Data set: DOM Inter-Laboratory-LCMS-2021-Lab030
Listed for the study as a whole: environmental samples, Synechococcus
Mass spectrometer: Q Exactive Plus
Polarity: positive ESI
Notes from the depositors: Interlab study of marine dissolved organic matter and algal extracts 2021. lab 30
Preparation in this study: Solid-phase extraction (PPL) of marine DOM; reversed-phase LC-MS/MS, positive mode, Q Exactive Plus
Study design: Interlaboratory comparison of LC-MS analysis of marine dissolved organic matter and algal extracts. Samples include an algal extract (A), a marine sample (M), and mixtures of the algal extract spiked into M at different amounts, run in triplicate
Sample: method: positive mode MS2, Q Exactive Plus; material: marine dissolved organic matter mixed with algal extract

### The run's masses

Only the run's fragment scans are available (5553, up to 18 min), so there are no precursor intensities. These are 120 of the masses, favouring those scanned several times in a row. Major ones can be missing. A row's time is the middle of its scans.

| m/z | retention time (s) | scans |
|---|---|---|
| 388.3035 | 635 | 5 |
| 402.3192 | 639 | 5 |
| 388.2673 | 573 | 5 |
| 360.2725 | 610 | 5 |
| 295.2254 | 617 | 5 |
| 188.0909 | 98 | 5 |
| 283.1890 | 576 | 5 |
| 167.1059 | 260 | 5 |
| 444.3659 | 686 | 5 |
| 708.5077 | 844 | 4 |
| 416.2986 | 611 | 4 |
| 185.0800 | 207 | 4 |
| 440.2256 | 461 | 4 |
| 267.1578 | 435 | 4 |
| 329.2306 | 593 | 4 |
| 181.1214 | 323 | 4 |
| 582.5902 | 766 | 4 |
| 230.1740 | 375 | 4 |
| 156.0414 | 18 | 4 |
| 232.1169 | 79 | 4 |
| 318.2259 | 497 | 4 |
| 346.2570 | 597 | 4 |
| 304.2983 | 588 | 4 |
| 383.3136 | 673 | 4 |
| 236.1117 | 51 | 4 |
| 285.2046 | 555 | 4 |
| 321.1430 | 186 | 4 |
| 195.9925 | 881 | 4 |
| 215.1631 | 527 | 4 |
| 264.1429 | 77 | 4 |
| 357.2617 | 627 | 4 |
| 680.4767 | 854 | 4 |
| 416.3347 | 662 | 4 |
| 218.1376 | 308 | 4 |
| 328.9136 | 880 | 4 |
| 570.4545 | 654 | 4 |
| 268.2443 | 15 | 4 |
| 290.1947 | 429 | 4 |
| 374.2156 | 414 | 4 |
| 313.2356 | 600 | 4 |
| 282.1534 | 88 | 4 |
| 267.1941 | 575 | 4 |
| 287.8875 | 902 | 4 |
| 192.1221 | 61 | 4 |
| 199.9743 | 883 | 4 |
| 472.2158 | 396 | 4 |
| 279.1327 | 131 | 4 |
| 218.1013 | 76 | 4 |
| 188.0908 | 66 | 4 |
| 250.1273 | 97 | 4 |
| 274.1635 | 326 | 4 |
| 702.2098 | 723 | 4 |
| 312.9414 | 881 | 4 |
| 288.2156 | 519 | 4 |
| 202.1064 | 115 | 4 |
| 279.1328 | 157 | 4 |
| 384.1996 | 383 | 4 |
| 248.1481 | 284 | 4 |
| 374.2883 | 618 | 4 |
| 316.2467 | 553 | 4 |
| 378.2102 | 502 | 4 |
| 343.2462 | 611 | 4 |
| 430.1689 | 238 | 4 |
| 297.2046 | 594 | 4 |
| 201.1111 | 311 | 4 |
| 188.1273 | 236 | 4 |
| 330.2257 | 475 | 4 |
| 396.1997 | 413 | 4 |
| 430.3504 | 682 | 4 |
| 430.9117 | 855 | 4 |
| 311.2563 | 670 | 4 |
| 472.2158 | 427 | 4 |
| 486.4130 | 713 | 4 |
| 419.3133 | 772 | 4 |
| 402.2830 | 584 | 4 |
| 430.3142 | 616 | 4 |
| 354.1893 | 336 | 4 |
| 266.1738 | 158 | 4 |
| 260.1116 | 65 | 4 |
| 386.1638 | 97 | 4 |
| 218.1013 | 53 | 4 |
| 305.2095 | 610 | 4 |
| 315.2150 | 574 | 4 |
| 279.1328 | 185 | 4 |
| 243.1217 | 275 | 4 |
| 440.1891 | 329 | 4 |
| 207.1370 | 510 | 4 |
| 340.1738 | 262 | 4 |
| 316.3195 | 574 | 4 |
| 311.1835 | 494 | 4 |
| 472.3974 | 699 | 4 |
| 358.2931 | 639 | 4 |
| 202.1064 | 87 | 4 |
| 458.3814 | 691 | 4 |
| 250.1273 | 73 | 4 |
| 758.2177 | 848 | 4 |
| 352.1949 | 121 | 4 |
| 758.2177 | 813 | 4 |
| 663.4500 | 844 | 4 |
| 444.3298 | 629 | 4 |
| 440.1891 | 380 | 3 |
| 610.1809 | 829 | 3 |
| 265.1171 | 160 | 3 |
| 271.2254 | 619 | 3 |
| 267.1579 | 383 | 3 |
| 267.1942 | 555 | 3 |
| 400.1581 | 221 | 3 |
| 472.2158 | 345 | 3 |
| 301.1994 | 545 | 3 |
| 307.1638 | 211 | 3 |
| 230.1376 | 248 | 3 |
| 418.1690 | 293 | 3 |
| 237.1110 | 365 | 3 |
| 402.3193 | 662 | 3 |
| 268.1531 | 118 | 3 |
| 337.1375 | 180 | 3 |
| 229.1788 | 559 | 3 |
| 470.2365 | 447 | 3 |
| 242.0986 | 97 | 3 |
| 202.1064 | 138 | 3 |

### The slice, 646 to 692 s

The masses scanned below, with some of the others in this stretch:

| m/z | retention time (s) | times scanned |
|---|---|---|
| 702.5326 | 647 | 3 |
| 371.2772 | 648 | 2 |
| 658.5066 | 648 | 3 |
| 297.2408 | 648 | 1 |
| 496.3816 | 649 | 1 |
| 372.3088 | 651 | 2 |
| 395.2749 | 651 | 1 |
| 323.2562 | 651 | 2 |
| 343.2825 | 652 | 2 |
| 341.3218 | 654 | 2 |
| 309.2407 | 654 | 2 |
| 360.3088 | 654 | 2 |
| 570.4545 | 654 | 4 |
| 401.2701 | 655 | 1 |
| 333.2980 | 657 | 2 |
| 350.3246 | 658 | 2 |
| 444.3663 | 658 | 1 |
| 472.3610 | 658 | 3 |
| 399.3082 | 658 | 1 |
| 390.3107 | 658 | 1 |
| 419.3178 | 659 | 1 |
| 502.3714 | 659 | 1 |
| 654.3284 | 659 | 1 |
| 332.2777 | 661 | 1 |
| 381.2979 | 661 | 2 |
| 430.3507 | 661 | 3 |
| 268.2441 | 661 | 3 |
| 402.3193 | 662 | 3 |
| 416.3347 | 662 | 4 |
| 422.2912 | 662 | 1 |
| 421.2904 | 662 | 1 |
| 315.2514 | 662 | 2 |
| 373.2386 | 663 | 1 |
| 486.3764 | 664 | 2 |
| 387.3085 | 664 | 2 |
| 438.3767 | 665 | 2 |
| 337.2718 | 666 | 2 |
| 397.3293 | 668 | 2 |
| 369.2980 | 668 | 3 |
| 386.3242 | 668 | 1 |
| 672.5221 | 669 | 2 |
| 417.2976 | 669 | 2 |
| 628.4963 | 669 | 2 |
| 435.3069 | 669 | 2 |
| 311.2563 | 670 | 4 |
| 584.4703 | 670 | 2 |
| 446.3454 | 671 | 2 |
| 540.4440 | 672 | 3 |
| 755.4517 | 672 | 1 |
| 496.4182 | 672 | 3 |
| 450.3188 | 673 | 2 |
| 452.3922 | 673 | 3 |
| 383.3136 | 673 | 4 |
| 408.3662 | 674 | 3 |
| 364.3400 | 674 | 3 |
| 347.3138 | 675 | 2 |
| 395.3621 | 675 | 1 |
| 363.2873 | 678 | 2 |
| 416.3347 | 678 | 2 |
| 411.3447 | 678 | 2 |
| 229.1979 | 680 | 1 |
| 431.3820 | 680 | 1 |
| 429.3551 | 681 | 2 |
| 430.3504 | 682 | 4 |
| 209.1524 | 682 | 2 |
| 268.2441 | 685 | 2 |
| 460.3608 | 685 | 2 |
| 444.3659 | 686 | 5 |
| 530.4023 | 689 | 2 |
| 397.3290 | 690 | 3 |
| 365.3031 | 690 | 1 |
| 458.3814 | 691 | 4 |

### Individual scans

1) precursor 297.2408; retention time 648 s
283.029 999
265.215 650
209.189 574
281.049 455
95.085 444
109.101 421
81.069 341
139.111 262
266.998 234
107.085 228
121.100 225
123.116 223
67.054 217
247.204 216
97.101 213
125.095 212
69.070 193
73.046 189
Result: The ion is C18H33O3+. This scan alone may not settle the call.
Peak formulas, by exact mass: 67.054 C5H7+ | 69.070 C5H9+ | 81.069 C6H9+ | 95.085 C7H11+ | 97.101 C7H13+ | 107.085 C8H11+ (loss of C10H22O3) | 109.101 C8H13+ (loss of C10H20O3) | 121.100 C9H13+ (loss of C9H20O3) | 123.116 C9H15+ (loss of C9H18O3) | 125.095 C8H13O+ (loss of C10H20O2) | 139.111 C9H15O+ (loss of C9H18O2) | 209.189 C14H25O+ (loss of C4H8O2) | 247.204 C17H27O+ | 265.215 C17H29O2+ (loss of CH4O)

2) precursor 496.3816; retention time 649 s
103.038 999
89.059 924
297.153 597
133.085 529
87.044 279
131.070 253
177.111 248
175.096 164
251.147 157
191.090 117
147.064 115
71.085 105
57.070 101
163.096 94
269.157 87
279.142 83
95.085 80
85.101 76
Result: Tentatively CCCCCCCCCCCCCOCCOCCOCCOCCOCCOCC(=O)O or a related isomer (C25H50O8, [M+NH4]+).
Peak formulas, by exact mass: 57.070 C4H9+ | 71.085 C5H11+ | 85.101 C6H13+ | 87.044 C4H7O2+ | 89.059 C4H9O2+ | 95.085 C7H11+ | 103.038 C4H7O3+ | 131.070 C6H11O3+ | 133.085 C6H13O3+ | 147.064 C6H11O4+ | 163.096 C7H15O4+ | 175.096 C8H15O4+ | 177.111 C8H17O4+ | 191.090 C8H15O5+ | 251.147 C11H23O6+ | 269.157 C11H25O7+ | 297.153 C12H25O8+ (loss of C13H29N)

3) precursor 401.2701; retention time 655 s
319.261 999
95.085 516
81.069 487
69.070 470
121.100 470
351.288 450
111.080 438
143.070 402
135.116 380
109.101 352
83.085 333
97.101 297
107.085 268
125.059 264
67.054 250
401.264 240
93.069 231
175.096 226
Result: Formula candidates: C22H41O4S+, score 0.52. If C22H41O4S+: fragment formulas: 351.288 C22H39O3+, 319.261 C21H35O2+, 175.096 C8H15O4+, 143.070 C7H11O3+, 135.116 C10H15+, 125.059 C7H9O2+, 121.100 C9H13+, 111.080 C7H11O+, 109.101 C8H13+, 107.085 C8H11+, 97.101 C7H13+, 95.085 C7H11+, 93.069 C7H9+, 83.085 C6H11+, 81.069 C6H9+, 69.070 C5H9+, 67.054 C5H7+. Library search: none.

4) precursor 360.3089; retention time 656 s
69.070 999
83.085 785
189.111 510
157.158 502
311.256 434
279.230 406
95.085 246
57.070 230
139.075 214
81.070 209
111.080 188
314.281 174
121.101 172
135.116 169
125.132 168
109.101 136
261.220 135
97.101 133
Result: Ion C20H42NO4+, likely [M+NH4]+ of C20H38O4; structure open.
Peak formulas, by exact mass: 57.070 C4H9+ | 69.070 C5H9+ | 81.070 C6H9+ | 83.085 C6H11+ | 95.085 C7H11+ | 97.101 C7H13+ | 109.101 C8H13+ | 111.080 C7H11O+ | 121.101 C9H13+ | 125.132 C9H17+ | 135.116 C10H15+ | 139.075 C8H11O2+ | 157.158 C10H21O+ | 189.111 C9H17O4+ (loss of C11H25N) | 261.220 C18H29O+ | 279.230 C18H31O2+ | 311.256 C19H35O3+

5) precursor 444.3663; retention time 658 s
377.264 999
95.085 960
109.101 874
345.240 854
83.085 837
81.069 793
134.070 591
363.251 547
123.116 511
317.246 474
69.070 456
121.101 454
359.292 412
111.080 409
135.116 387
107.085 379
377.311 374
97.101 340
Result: The ion is C25H50NO5+. This scan alone may not settle the call.
Peak formulas, by exact mass: 69.070 C5H9+ | 81.069 C6H9+ | 83.085 C6H11+ | 95.085 C7H11+ | 97.101 C7H13+ | 107.085 C8H11+ | 109.101 C8H13+ | 111.080 C7H11O+ | 121.101 C9H13+ | 123.116 C9H15+ | 135.116 C10H15+ | 359.292 C24H39O2+

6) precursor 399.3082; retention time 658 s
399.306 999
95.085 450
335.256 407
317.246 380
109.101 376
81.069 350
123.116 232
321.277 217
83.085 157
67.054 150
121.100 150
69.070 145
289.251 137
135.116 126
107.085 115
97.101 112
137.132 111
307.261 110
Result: Ion C23H43O5+, likely [M+H]+ of C23H42O5; structure open.
Peak formulas, by exact mass: 67.054 C5H7+ | 69.070 C5H9+ | 81.069 C6H9+ | 83.085 C6H11+ | 95.085 C7H11+ | 97.101 C7H13+ | 107.085 C8H11+ | 109.101 C8H13+ | 121.100 C9H13+ | 123.116 C9H15+ | 135.116 C10H15+ | 137.132 C10H17+ | 289.251 C20H33O+ | 307.261 C20H35O2+ (loss of C3H8O3) | 317.246 C21H33O2+ | 321.277 C21H37O2+ (loss of C2H6O3) | 335.256 C21H35O3+ | 399.306 C23H43O5+ (precursor)

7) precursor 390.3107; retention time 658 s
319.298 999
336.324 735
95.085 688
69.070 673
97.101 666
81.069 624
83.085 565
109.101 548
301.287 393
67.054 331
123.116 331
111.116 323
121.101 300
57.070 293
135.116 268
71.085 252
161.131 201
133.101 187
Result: By mass alone: 161.131 C12H17+, 135.116 C10H15+, 133.101 C10H13+, 123.116 C9H15+, 121.101 C9H13+, 111.116 C8H15+, 109.101 C8H13+, 97.101 C7H13+, 95.085 C7H11+, 83.085 C6H11+, 81.069 C6H9+, 71.085 C5H11+, 69.070 C5H9+, 67.054 C5H7+, 57.070 C4H9+. No confident formula. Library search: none.

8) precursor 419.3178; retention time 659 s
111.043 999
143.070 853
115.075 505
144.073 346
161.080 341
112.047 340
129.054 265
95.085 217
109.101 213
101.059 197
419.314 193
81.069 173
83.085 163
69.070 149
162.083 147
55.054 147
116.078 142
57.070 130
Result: Best ion formula, uncertain: C22H44NO6+. What was isolated is the M+1 isotope of that ion.

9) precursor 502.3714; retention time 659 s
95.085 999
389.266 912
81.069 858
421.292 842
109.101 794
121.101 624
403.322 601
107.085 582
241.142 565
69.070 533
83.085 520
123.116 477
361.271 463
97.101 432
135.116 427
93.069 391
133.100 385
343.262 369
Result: Ion C27H52NO7+, likely [M+NH4]+ of C27H48O7; structure open.
Peak formulas, by exact mass: 69.070 C5H9+ | 81.069 C6H9+ | 83.085 C6H11+ | 93.069 C7H9+ | 95.085 C7H11+ | 97.101 C7H13+ | 107.085 C8H11+ | 109.101 C8H13+ | 121.101 C9H13+ | 123.116 C9H15+ | 133.100 C10H13+ | 135.116 C10H15+ | 241.142 C13H21O4+ | 389.266 C24H37O4+ | 421.292 C25H41O5+

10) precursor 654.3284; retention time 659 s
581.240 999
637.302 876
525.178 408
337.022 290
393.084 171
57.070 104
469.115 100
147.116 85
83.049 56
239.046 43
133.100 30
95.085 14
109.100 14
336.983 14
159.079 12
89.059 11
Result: Tentatively CC(C)(C)c1ccc(OP2(=O)OCC3(CO2)COP(=O)(Oc2ccc(C(C)(C)C)cc2C(C)(C)C)OC3)c(C(C)(C)C)c1 (C33H50O8P2, [M+NH4]+).
Peak formulas, by exact mass: 57.070 C4H9+ | 83.049 C5H7O+ | 147.116 C11H15+ | 239.046 C11H12O4P+ | 337.022 C11H15O8P2+ | 393.084 C15H23O8P2+ | 469.115 C21H27O8P2+ (loss of C12H27N) | 525.178 C25H35O8P2+ (loss of C8H19N) | 581.240 C29H43O8P2+ (loss of C4H11N) | 637.302 C33H51O8P2+ (loss of NH3)
Candidates for C33H50O8P2 [M+NH4]+, with the chance of each: CC(C)(C)c1ccc(OP2(=O)OCC3(CO2)COP(=O)(Oc2ccc(C(C)(C)C)cc2C(C)(C)C)OC3)c(C(C)(C)C)c1 0.66 | other 0.34

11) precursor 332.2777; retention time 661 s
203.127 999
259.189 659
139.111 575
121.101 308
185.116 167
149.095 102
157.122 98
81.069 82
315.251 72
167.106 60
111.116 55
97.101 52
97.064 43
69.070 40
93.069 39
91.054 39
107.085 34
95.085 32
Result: C18H34O4, seen as [M+NH4]+; assigned to Dibutyl sebacate, CCCCOC(=O)CCCCCCCCC(=O)OCCCC. Likely class: Fatty Acyls.
Peak formulas, by exact mass: 69.070 C5H9+ | 81.069 C6H9+ | 97.064 C6H9O+ | 97.101 C7H13+ | 111.116 C8H15+ | 121.101 C9H13+ | 139.111 C9H15O+ | 149.095 C10H13O+ | 157.122 C9H17O2+ from *CCCCC(=O)OCCCC | 167.106 C10H15O2+ | 203.127 C10H19O4+ (loss of C8H19N) | 259.189 C14H27O4+ from *OC(=O)CCCCCCCCC(=O)OCCCC | 315.251 C18H35O4+ (loss of NH3)
Candidates for C18H34O4 [M+NH4]+, with the chance of each: Dibutyl sebacate, CCCCOC(=O)CCCCCCCCC(=O)OCCCC 0.94 | other 0.06

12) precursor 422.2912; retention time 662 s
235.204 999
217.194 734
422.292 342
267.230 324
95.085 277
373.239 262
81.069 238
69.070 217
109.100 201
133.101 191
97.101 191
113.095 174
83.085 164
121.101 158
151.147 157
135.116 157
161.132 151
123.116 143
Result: Ion C21H44NO5S+, likely [M+NH4]+ of C21H40O5S; structure open.
Peak formulas, by exact mass: 69.070 C5H9+ | 81.069 C6H9+ | 83.085 C6H11+ | 95.085 C7H11+ | 97.101 C7H13+ | 109.100 C8H13+ | 113.095 C7H13O+ | 121.101 C9H13+ | 123.116 C9H15+ | 133.101 C10H13+ | 135.116 C10H15+ | 151.147 C11H19+ | 161.132 C12H17+ | 217.194 C16H25+ | 267.230 C17H31O2+ | 373.239 C20H37O4S+ | 422.292 C21H44NO5S+ (precursor)

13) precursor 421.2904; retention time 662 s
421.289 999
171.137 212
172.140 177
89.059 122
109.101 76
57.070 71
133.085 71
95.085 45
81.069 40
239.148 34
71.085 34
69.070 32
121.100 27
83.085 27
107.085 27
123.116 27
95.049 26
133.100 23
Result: Comes out with scan 6, and the two masses fit one molecule, C23H42O5, as [M+H]+ there and [M+Na]+ here. So this ion is probably C23H42NaO5+.
Peak formulas, by exact mass: 57.070 C4H9+ | 69.070 C5H9+ | 71.085 C5H11+ | 81.069 C6H9+ | 83.085 C6H11+ | 95.049 C6H7O+ | 95.085 C7H11+ | 107.085 C8H11+ | 109.101 C8H13+ | 121.100 C9H13+ | 123.116 C9H15+ | 133.100 C10H13+ | 171.137 C10H19O2+ | 421.289 C23H42NaO5+ (precursor)

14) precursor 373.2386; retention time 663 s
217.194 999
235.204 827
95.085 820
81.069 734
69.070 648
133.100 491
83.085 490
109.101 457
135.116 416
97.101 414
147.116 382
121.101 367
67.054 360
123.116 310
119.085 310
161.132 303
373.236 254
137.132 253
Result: Formula candidates: C20H37O4S+, score 0.59. Top candidate: [M+H]+ of C20H36O4S. If C20H37O4S+: assigned ions: 235.204 C16H27O+, 217.194 C16H25+, 161.132 C12H17+, 147.116 C11H15+, 137.132 C10H17+, 135.116 C10H15+, 133.100 C10H13+, 123.116 C9H15+, 121.101 C9H13+, 119.085 C9H11+, 109.101 C8H13+, 97.101 C7H13+, 95.085 C7H11+, 83.085 C6H11+, 81.069 C6H9+, 69.070 C5H9+, 67.054 C5H7+. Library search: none.

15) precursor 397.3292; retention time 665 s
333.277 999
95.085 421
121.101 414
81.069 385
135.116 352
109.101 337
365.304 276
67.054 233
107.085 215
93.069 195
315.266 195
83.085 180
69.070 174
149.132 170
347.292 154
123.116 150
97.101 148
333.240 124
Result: The ion is C24H45O4+.
Peak formulas, by exact mass: 67.054 C5H7+ | 69.070 C5H9+ | 81.069 C6H9+ | 83.085 C6H11+ | 93.069 C7H9+ | 95.085 C7H11+ | 97.101 C7H13+ | 107.085 C8H11+ | 109.101 C8H13+ | 121.101 C9H13+ | 123.116 C9H15+ | 135.116 C10H15+ | 149.132 C11H17+ | 315.266 C22H35O+ | 333.277 C22H37O2+ | 347.292 C23H39O2+ | 365.304 C23H41O3+ (loss of CH4O)

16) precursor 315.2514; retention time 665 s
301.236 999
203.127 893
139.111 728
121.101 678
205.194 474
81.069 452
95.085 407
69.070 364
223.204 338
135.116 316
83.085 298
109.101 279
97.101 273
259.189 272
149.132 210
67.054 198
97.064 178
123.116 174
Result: Appears at about the same time as scan 11, and together they fit one molecule, C18H34O4, as [M+NH4]+ there and [M+H]+ here. So this ion is probably C18H35O4+.
Peak formulas, by exact mass: 67.054 C5H7+ | 69.070 C5H9+ | 81.069 C6H9+ | 83.085 C6H11+ | 95.085 C7H11+ | 97.064 C6H9O+ | 97.101 C7H13+ | 109.101 C8H13+ | 121.101 C9H13+ | 123.116 C9H15+ (loss of C9H20O4) | 135.116 C10H15+ | 139.111 C9H15O+ (loss of C9H20O3) | 149.132 C11H17+ | 203.127 C10H19O4+ (loss of C8H16) | 205.194 C15H25+ | 223.204 C15H27O+ (loss of C3H8O3) | 259.189 C14H27O4+ (loss of C4H8) | 301.236 C17H33O4+ (loss of CH2)

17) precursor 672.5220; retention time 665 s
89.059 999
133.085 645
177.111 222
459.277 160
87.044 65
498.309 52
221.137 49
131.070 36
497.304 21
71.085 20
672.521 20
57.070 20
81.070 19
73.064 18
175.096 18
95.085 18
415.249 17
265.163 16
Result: Ion C34H74NO11+, likely [M+NH4]+ of C34H70O11; structure open. Likely class: Organooxygen compounds.
Peak formulas, by exact mass: 87.044 C4H7O2+ | 89.059 C4H9O2+ | 133.085 C6H13O3+ | 177.111 C8H17O4+ | 221.137 C10H21O5+ | 459.277 C20H43O11+ | 672.521 C34H74NO11+ (precursor)
Candidates for C34H70O11 [M+NH4]+, with the chance of each: CCCCCCCCCCCCCCOCCOCCOCCOCCOCCOCCOCCOCCOCCOCCO 0.28 | CCCCCCCCCCCCC(C)OCCOCCOCCOCCOCCOCCOCCOCCOCCOCCO (in silico) 0.05 | other 0.67

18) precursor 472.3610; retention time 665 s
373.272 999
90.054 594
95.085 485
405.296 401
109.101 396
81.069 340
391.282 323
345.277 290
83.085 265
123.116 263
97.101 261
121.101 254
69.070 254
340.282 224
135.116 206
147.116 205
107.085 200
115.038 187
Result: The ion is C26H50NO6+.
Peak formulas, by exact mass: 69.070 C5H9+ | 81.069 C6H9+ | 83.085 C6H11+ | 95.085 C7H11+ | 97.101 C7H13+ | 107.085 C8H11+ | 109.101 C8H13+ | 115.038 C5H7O3+ | 121.101 C9H13+ | 123.116 C9H15+ | 135.116 C10H15+ | 147.116 C11H15+ | 340.282 C20H38NO3+ (loss of C6H12O3) | 345.277 C23H37O2+ | 373.272 C24H37O3+ | 391.282 C24H39O4+

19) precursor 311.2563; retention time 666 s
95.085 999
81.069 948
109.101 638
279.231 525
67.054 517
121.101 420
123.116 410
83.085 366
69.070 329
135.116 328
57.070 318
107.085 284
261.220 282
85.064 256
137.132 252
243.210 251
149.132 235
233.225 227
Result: The ion is C19H35O3+.
Peak formulas, by exact mass: 57.070 C4H9+ | 67.054 C5H7+ | 69.070 C5H9+ | 81.069 C6H9+ | 83.085 C6H11+ | 85.064 C5H9O+ | 95.085 C7H11+ | 107.085 C8H11+ | 109.101 C8H13+ | 121.101 C9H13+ (loss of C10H22O3) | 123.116 C9H15+ (loss of C10H20O3) | 135.116 C10H15+ (loss of C9H20O3) | 137.132 C10H17+ (loss of C9H18O3) | 149.132 C11H17+ (loss of C8H18O3) | 233.225 C17H29+ (loss of C2H6O3) | 243.210 C18H27+ | 261.220 C18H29O+ | 279.231 C18H31O2+ (loss of CH4O)

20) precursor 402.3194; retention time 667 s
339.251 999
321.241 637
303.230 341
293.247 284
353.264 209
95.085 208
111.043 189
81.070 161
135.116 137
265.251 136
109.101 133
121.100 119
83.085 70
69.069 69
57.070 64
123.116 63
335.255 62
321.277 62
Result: Ion C22H44NO5+, likely [M+NH4]+ of C22H40O5; structure open.
Peak formulas, by exact mass: 57.070 C4H9+ | 69.069 C5H9+ | 81.070 C6H9+ | 83.085 C6H11+ | 95.085 C7H11+ | 109.101 C8H13+ | 111.043 C6H7O2+ | 121.100 C9H13+ | 123.116 C9H15+ | 135.116 C10H15+ | 265.251 C18H33O+ (loss of C4H11NO4) | 293.247 C19H33O2+ | 303.230 C20H31O2+ | 321.241 C20H33O3+ | 321.277 C21H37O2+ | 339.251 C20H35O4+

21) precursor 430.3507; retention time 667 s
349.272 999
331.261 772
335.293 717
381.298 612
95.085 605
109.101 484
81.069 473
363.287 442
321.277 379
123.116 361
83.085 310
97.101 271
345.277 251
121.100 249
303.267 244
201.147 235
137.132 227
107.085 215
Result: Ion C24H48NO5+, likely [M+NH4]+ of C24H44O5; structure open.
Peak formulas, by exact mass: 81.069 C6H9+ | 83.085 C6H11+ | 95.085 C7H11+ | 97.101 C7H13+ | 107.085 C8H11+ | 109.101 C8H13+ | 121.100 C9H13+ | 123.116 C9H15+ | 137.132 C10H17+ | 201.147 C11H21O3+ | 303.267 C21H35O+ | 321.277 C21H37O2+ | 331.261 C22H35O2+ | 335.293 C22H39O2+ | 345.277 C23H37O2+ | 349.272 C22H37O3+ | 363.287 C23H39O3+ | 381.298 C23H41O4+

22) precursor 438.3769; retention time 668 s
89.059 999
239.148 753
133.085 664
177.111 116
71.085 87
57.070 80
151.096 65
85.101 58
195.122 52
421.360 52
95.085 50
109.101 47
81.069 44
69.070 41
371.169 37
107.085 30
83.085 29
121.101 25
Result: Ion C23H52NO6+, likely [M+NH4]+ of C23H48O6; structure open.
Peak formulas, by exact mass: 57.070 C4H9+ | 69.070 C5H9+ | 71.085 C5H11+ | 81.069 C6H9+ | 85.101 C6H13+ | 95.085 C7H11+ | 109.101 C8H13+ | 151.096 C6H15O4+ | 195.122 C8H19O5+ | 239.148 C10H23O6+ (loss of C13H29N)
Candidates for C23H48O6 [M+NH4]+, with the chance of each: 2-[2-[2-[2-(2-tridecoxyethoxy)ethoxy]ethoxy]ethoxy]ethanol, CCCCCCCCCCCCCOCCOCCOCCOCCOCCO 0.22 | CCCCCCCCCCCC(C)OCCOCCOCCOCCOCCO (in silico) 0.05 | other 0.73

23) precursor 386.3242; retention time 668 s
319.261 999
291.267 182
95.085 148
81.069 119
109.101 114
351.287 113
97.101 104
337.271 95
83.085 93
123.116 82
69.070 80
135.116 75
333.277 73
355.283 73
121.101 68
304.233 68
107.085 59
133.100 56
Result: Tentatively the lipid FA 21:2;O2 methyl ester (C22H40O4, [M+NH4]+).
Peak formulas, by exact mass: 69.070 C5H9+ | 81.069 C6H9+ | 83.085 C6H11+ | 95.085 C7H11+ | 97.101 C7H13+ | 107.085 C8H11+ | 109.101 C8H13+ | 121.101 C9H13+ | 123.116 C9H15+ | 133.100 C10H13+ | 135.116 C10H15+ | 291.267 C20H35O+ | 319.261 C21H35O2+ | 333.277 C22H37O2+ (loss of 2 H2O + NH3) | 337.271 C21H37O3+ | 351.287 C22H39O3+ (loss of H2O + NH3) | 355.283 C21H39O4+ (loss of CH5N)

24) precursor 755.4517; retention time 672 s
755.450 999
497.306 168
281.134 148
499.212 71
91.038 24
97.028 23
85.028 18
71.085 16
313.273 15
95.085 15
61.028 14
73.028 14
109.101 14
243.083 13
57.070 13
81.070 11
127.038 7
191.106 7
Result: By mass alone: 109.101 C8H13+, 97.028 C5H5O2+, 95.085 C7H11+, 91.038 C3H7O3+, 85.028 C4H5O2+, 81.070 C6H9+, 73.028 C3H5O2+, 71.085 C5H11+, 61.028 C2H5O2+, 57.070 C4H9+. Formula candidates: C38H68NaO13+, score 0.09. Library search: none.

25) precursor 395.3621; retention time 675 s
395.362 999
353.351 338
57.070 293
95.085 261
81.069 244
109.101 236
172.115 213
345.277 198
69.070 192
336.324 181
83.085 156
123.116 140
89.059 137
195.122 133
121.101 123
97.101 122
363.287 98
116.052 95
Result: Best ion formula, uncertain: C24H47N2O2+.
Peak formulas, by exact mass: 57.070 C4H9+ | 69.070 C5H9+ | 81.069 C6H9+ | 83.085 C6H11+ | 95.085 C7H11+ | 97.101 C7H13+ | 109.101 C8H13+ | 121.101 C9H13+ | 123.116 C9H15+ | 336.324 C22H42NO+ (loss of C2H5NO) | 353.351 C22H45N2O+ (loss of C2H2O) | 395.362 C24H47N2O2+ (precursor)

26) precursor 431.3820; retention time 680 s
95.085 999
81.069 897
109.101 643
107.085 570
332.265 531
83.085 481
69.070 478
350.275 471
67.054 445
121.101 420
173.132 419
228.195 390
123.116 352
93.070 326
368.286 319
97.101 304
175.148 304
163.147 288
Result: Formula candidates: C24H51N2O4+, score 0.57. If C24H51N2O4+: peaks explained: 228.195 C13H26NO2+, 175.148 C13H19+, 173.132 C13H17+, 163.147 C12H19+, 123.116 C9H15+, 121.101 C9H13+, 109.101 C8H13+, 107.085 C8H11+, 97.101 C7H13+, 95.085 C7H11+, 93.070 C7H9+, 83.085 C6H11+, 81.069 C6H9+, 69.070 C5H9+, 67.054 C5H7+. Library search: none.

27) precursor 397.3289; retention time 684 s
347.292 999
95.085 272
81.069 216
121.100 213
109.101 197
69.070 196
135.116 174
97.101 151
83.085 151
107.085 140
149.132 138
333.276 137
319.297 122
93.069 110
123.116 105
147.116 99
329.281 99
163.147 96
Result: Ion C24H45O4+, likely [M+H]+ of C24H44O4; structure open.
Peak formulas, by exact mass: 69.070 C5H9+ | 81.069 C6H9+ | 83.085 C6H11+ | 93.069 C7H9+ | 95.085 C7H11+ | 97.101 C7H13+ | 107.085 C8H11+ | 109.101 C8H13+ | 121.100 C9H13+ | 123.116 C9H15+ | 135.116 C10H15+ | 147.116 C11H15+ | 149.132 C11H17+ | 163.147 C12H19+ | 319.297 C22H39O+ (loss of C2H6O3) | 329.281 C23H37O+ | 333.276 C22H37O2+ | 347.292 C23H39O2+

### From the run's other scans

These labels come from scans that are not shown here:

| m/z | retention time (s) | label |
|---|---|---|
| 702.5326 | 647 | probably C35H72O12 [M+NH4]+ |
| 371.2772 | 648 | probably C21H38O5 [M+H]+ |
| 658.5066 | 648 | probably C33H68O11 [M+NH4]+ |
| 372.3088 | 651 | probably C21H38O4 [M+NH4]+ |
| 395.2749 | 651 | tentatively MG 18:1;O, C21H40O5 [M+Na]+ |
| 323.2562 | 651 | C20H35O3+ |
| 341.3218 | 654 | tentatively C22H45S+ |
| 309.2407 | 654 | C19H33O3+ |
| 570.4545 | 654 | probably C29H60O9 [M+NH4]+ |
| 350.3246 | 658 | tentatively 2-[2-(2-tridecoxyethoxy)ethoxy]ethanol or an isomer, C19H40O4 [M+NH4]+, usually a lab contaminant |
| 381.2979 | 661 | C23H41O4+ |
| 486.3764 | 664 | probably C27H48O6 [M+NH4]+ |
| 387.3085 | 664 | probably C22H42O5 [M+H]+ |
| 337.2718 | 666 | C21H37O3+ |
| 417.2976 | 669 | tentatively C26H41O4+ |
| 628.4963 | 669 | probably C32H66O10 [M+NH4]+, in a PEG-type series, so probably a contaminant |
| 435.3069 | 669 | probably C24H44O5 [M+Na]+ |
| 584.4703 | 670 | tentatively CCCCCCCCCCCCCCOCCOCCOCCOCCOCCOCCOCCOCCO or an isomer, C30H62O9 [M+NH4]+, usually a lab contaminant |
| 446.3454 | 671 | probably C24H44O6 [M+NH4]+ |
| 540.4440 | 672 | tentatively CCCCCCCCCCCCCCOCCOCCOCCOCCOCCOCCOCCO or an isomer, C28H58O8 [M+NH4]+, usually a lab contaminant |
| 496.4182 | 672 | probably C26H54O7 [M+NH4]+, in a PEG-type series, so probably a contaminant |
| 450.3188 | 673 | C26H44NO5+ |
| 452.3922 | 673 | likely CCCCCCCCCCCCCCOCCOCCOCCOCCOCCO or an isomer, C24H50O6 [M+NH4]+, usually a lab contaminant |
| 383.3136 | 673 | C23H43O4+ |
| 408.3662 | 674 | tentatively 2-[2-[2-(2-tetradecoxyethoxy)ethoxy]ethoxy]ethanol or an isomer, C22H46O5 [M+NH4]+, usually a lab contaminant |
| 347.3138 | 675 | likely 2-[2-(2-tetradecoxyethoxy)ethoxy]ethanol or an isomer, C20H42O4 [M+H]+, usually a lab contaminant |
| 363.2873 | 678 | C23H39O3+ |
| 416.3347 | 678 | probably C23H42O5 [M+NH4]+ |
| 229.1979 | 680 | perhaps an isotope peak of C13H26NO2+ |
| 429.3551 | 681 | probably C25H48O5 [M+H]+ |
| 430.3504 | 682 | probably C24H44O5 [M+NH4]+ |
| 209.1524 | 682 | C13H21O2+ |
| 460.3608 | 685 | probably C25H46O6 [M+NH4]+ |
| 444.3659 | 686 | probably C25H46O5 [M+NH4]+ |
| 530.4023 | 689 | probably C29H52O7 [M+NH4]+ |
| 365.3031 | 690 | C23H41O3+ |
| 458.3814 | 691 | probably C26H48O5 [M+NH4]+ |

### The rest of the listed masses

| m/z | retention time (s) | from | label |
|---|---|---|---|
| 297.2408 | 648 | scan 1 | probably C18H33O3+ |
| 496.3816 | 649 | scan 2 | tentatively CCCCCCCCCCCCCOCCOCCOCCOCCOCCOCC(=O)O or an isomer, C25H50O8 [M+NH4]+, usually a lab contaminant |
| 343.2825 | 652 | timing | probably [M+H]+ of the molecule that gives 360.3088 (C20H38O4) |
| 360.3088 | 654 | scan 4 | probably C20H38O4 [M+NH4]+ |
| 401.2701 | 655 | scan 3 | unknown |
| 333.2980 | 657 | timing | probably [M+H]+ of the molecule that gives 350.3246 (tentatively 2-[2-(2-tridecoxyethoxy)ethoxy]ethanol or an isomer), usually a lab contaminant |
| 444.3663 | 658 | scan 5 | probably C25H50NO5+ |
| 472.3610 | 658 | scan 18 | C26H50NO6+ |
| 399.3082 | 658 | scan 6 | probably C23H42O5 [M+H]+ |
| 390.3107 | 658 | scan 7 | unknown |
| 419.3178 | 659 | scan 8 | perhaps an isotope peak of C22H44NO6+ |
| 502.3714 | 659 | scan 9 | probably C27H48O7 [M+NH4]+, in a PEG-type series, so probably a contaminant |
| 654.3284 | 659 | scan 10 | tentatively CC(C)(C)c1ccc(OP2(=O)OCC3(CO2)COP(=O)(Oc2ccc(C(C)(C)C)cc2C(C)(C)C)OC3)c(C(C)(C)C)c1, C33H50O8P2 [M+NH4]+, usually a lab contaminant |
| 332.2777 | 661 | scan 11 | Dibutyl sebacate, C18H34O4 [M+NH4]+, usually a lab contaminant |
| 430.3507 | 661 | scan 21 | probably C24H44O5 [M+NH4]+ |
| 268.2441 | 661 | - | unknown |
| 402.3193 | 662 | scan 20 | probably C22H40O5 [M+NH4]+ |
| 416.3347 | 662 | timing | probably [M+NH4]+ of the molecule that gives 399.3082 (C23H42O5) |
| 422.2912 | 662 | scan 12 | probably C21H40O5S [M+NH4]+ |
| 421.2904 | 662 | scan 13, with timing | probably [M+Na]+ of the molecule that gives 399.3082 (C23H42O5) |
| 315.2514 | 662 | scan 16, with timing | probably [M+H]+ of the molecule that gives 332.2777 (Dibutyl sebacate), usually a lab contaminant |
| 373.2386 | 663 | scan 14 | unknown |
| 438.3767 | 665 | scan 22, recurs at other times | probably C23H48O6 [M+NH4]+ (perhaps background, or a peak's tail) |
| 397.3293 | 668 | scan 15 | C24H45O4+ |
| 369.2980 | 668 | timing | probably [M+H]+ of the molecule that gives 386.3242 (tentatively FA 21:2;O2 methyl ester) |
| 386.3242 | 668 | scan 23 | tentatively FA 21:2;O2 methyl ester, C22H40O4 [M+NH4]+ |
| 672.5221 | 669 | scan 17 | probably C34H70O11 [M+NH4]+, in a PEG-type series, so probably a contaminant |
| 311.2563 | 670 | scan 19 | C19H35O3+ |
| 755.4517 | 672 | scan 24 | unknown |
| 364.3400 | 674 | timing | probably [M+NH4]+ of the molecule that gives 347.3138 (likely 2-[2-(2-tetradecoxyethoxy)ethoxy]ethanol or an isomer), usually a lab contaminant |
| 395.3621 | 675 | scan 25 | tentatively C24H47N2O2+ |
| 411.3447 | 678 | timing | probably [M+H-H2O]+ of the molecule that gives 429.3551 (C25H48O5) |
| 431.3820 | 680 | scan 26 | unknown |
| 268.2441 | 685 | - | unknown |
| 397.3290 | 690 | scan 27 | probably C24H44O4 [M+H]+ |

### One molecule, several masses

- At 654 s, 2 masses probably come from one molecule, C20H38O4: 360.3088 [M+NH4]+ and 343.2825 [M+H]+.
- At 658 s, 2 masses probably come from one molecule, tentatively 2-[2-(2-tridecoxyethoxy)ethoxy]ethanol or an isomer (C19H40O4), usually a lab contaminant: 350.3246 [M+NH4]+ and 333.2980 [M+H]+.
- At 658 s, 3 masses probably come from one molecule, C23H42O5: 399.3082 [M+H]+, 421.2904 [M+Na]+ and 416.3347 [M+NH4]+.
- At 661 s, 2 masses probably come from one molecule, Dibutyl sebacate (C18H34O4), usually a lab contaminant: 332.2777 [M+NH4]+ and 315.2514 [M+H]+.
- At 668 s, 2 masses probably come from one molecule, tentatively FA 21:2;O2 methyl ester (C22H40O4): 386.3242 [M+NH4]+ and 369.2980 [M+H]+.
- At 675 s, 2 masses probably come from one molecule, likely 2-[2-(2-tetradecoxyethoxy)ethoxy]ethanol or an isomer (C20H42O4), usually a lab contaminant: 347.3138 [M+H]+ and 364.3400 [M+NH4]+.
- At 681 s, 2 masses probably come from one molecule, C25H48O5: 429.3551 [M+H]+ and 411.3447 [M+H-H2O]+.